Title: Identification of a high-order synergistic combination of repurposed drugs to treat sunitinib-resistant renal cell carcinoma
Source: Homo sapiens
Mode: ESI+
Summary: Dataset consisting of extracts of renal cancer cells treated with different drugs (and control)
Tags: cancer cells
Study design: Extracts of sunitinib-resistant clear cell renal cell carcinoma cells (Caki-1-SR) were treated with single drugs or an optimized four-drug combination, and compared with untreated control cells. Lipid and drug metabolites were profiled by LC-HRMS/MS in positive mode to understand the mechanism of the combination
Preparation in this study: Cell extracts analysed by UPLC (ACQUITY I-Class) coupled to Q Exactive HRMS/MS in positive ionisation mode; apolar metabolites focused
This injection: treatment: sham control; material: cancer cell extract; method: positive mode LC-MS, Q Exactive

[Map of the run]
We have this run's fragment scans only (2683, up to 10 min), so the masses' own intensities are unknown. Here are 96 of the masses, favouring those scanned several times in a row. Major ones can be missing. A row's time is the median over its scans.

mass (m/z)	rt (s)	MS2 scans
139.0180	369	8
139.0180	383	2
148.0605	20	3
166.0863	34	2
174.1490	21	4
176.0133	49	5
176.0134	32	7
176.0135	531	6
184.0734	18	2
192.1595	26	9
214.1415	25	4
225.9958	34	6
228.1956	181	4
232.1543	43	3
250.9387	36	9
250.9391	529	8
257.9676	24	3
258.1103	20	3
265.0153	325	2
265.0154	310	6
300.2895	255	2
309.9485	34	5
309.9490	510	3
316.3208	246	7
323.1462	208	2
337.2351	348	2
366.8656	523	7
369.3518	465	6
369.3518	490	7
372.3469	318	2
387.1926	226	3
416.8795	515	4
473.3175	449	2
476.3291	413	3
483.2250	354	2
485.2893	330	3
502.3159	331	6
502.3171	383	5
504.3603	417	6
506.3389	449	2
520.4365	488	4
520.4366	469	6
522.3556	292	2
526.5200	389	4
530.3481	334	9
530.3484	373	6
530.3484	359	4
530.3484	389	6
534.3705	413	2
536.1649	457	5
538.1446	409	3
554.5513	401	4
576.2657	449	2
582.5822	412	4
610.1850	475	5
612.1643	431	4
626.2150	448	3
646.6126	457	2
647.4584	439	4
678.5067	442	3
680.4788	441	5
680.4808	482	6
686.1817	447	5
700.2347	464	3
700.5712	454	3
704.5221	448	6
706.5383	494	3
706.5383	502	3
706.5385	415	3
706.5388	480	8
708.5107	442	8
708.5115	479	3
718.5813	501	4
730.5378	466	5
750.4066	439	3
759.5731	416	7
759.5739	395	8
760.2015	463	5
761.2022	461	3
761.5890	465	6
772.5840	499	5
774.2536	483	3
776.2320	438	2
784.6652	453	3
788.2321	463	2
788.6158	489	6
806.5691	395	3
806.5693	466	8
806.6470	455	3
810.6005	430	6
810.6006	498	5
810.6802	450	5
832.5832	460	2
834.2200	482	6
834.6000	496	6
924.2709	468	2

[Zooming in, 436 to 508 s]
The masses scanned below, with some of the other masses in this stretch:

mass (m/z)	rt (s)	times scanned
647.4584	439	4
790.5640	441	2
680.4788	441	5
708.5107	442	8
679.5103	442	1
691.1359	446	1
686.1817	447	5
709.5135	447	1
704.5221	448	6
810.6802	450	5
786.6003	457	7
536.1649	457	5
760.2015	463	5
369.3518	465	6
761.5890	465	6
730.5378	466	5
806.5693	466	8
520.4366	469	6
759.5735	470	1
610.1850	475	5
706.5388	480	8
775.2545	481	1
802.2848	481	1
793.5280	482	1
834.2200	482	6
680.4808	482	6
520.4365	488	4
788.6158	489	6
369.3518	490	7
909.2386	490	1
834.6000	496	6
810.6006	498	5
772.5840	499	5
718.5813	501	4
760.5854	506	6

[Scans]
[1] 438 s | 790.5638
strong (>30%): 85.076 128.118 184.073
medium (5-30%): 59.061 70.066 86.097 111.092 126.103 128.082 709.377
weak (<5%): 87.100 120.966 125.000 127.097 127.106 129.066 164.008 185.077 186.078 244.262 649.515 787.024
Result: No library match. Formula: undetermined. Low-mass fragments fit 128.118 C6H14N3+, 128.082 C5H10N3O+, 126.103 C6H12N3+, 111.092 C6H11N2+, 86.097 C5H12N+, 85.076 C4H9N2+, 70.066 C4H8N+, 59.061 C2H7N2+. Often a marker: 70.066 (proline immonium); isomers are possible.

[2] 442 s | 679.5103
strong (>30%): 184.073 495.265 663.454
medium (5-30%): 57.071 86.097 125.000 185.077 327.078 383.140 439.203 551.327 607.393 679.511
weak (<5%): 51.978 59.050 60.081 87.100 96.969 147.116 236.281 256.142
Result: Composition C36H73NO8P+; not identified further. The selected precursor is its M+1 isotope peak.

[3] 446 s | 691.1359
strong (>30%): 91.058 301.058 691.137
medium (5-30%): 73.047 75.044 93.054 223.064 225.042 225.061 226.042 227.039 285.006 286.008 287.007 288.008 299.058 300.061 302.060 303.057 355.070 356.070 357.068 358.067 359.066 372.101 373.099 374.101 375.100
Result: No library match. Formula: undetermined. Low-mass fragments fit 93.054 C3H9O3+, 75.044 C3H7O2+.

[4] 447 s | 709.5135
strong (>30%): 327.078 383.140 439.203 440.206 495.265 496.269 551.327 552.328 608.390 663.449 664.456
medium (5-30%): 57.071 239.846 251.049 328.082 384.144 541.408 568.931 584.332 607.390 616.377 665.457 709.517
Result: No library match. Formula: undetermined. Neutral losses: C2H7N to 664.456. Low-mass fragments fit 57.071 C4H9+.

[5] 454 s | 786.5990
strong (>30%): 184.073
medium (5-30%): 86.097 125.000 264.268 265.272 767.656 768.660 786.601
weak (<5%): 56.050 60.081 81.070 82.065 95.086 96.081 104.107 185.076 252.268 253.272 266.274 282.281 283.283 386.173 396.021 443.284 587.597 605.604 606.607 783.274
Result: Lipid: PC 36:2 (C44H84NO8P, [M+H]+).
Assigned peaks:
60.081 = C3H10N+
86.097 = C5H12N+
125.000 = C2H6O4P+
184.073 = C5H15NO4P+
264.268 = C18H34N+
786.601 = C44H85NO8P+ precursor

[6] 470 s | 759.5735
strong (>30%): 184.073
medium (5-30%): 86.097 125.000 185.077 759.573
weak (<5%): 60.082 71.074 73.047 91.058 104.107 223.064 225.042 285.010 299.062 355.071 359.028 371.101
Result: [M+H]+ of PC 34:2, C42H80NO8P. The selected precursor is its M+1 isotope peak.

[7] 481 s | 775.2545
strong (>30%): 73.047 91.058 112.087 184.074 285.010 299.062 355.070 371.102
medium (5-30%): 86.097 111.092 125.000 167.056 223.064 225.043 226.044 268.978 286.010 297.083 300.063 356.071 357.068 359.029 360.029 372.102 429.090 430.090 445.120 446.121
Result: Reads as siloxane background ion.

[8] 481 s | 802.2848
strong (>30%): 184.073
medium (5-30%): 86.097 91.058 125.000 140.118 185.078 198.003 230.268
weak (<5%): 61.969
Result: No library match. Formula: undetermined. Low-mass fragments fit 140.118 C7H14N3+, 86.097 C5H12N+.

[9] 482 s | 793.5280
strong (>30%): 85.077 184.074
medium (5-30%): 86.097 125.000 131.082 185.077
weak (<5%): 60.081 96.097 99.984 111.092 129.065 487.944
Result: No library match. Formula: undetermined. Low-mass fragments fit 131.082 C5H11N2O2+, 86.097 C5H12N+, 85.077 C4H9N2+.

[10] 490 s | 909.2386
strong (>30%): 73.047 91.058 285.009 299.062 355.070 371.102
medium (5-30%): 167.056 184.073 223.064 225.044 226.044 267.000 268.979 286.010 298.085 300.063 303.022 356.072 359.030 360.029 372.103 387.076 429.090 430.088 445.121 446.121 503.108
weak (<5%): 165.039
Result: Reads as siloxane background ion.

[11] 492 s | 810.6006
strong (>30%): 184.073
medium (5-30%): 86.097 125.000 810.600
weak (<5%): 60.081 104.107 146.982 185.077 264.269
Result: phosphatidylcholine; PC 38:4; C46H84NO8P; [M+H]+.
Assigned peaks:
60.081 = C3H10N+
86.097 = C5H12N+
125.000 = C2H6O4P+
184.073 = C5H15NO4P+
810.600 = C46H85NO8P+ precursor

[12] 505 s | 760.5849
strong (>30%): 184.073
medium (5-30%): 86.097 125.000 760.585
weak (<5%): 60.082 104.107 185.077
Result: Level 3: PC 34:1 | C42H82NO8P | [M+H]+.
Assigned peaks:
60.082 = C3H10N+
86.097 = C5H12N+
125.000 = C2H6O4P+
184.073 = C5H15NO4P+
760.585 = C42H83NO8P+ precursor

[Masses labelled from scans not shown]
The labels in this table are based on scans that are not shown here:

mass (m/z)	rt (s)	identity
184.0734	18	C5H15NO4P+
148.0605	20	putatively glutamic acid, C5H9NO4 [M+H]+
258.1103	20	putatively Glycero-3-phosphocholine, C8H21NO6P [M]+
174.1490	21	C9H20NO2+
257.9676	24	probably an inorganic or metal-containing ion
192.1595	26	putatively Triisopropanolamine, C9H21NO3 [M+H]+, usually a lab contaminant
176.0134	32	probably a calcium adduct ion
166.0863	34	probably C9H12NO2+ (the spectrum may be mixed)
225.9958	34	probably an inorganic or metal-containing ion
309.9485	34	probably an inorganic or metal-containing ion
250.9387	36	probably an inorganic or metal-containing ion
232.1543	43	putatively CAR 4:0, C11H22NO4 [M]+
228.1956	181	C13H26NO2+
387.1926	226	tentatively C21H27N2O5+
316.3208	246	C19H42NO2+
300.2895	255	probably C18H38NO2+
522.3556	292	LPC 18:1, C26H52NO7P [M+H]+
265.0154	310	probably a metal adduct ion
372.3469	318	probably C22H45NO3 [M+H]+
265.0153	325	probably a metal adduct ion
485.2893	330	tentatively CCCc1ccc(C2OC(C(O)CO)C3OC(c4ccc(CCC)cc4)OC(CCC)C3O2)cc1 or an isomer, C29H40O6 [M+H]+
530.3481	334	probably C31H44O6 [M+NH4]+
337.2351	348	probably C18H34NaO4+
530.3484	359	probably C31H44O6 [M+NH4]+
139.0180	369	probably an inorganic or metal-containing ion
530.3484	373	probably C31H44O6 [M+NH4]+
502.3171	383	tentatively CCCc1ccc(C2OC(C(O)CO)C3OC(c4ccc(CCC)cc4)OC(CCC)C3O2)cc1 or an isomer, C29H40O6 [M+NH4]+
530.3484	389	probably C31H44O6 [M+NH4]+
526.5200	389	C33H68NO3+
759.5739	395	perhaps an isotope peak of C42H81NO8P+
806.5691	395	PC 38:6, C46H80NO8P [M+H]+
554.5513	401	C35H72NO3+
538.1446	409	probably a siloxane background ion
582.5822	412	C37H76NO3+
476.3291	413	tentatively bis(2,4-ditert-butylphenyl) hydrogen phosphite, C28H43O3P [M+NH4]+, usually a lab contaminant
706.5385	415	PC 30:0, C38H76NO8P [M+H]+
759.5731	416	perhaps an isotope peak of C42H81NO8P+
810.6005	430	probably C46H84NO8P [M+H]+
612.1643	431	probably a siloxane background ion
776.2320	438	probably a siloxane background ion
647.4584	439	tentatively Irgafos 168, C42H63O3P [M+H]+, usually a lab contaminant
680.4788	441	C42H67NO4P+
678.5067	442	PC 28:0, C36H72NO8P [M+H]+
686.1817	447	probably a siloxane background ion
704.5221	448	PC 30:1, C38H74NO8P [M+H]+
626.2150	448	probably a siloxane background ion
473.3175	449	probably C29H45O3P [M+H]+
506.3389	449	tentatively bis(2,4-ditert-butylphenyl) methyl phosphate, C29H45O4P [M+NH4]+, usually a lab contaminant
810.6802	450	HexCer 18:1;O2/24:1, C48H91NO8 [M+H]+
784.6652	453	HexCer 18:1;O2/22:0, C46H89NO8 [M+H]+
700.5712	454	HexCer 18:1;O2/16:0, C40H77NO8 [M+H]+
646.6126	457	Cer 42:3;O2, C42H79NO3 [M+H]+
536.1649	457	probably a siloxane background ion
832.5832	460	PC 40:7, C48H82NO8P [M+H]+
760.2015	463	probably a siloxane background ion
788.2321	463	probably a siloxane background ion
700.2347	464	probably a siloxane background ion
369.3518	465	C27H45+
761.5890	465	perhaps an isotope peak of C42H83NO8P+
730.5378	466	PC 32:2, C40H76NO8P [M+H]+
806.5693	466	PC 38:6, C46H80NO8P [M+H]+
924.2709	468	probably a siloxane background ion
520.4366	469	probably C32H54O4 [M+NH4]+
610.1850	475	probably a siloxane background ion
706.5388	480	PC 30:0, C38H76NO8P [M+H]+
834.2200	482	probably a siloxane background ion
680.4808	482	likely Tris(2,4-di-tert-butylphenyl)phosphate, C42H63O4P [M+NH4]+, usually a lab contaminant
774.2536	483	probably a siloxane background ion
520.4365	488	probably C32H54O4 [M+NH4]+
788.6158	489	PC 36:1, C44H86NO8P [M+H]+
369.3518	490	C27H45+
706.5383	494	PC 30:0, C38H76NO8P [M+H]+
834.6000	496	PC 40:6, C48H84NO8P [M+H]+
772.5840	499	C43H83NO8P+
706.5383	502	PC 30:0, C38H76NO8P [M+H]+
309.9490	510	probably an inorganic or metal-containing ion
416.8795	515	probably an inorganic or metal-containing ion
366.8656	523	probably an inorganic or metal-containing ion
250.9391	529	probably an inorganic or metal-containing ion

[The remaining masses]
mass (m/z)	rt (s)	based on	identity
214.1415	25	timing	probably [M+Na]+ of the molecule that gives 192.1595 (putatively Triisopropanolamine), usually a lab contaminant
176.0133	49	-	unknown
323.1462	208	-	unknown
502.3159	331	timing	probably [M+NH4]+ of the molecule that gives 485.2893 (C29H40O6)
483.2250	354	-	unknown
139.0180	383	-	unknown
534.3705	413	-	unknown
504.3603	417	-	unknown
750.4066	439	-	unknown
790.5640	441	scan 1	unknown
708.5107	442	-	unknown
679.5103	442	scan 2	perhaps an isotope peak of C36H73NO8P+
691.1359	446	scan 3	unknown
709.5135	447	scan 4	unknown
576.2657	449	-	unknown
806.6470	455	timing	probably [M+Na]+ of the molecule that gives 784.6652 (HexCer 18:1;O2/22:0)
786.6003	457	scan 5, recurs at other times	PC 36:2, C44H84NO8P [M+H]+ (perhaps background, or a peak's tail)
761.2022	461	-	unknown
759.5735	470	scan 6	perhaps an isotope peak of C42H81NO8P+
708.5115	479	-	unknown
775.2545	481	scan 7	probably a siloxane background ion
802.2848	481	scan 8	unknown
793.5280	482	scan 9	unknown
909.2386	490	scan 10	probably a siloxane background ion
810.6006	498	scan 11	PC 38:4, C46H84NO8P [M+H]+
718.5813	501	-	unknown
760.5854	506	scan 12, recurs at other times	PC 34:1, C42H82NO8P [M+H]+ (perhaps background, or a peak's tail)
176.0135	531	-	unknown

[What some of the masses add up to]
- At 26 s, 2 masses probably come from one molecule, putatively Triisopropanolamine (C9H21NO3), usually a lab contaminant: 192.1595 [M+H]+ and 214.1415 [M+Na]+.
- At 330 s, 2 masses probably come from one molecule, tentatively CCCc1ccc(C2OC(C(O)CO)C3OC(c4ccc(CCC)cc4)OC(CCC)C3O2)cc1 or an isomer (C29H40O6): 485.2893 [M+H]+ and 502.3159 [M+NH4]+.
- At 453 s, 2 masses probably come from one molecule, HexCer 18:1;O2/22:0 (C46H89NO8): 784.6652 [M+H]+ and 806.6470 [M+Na]+.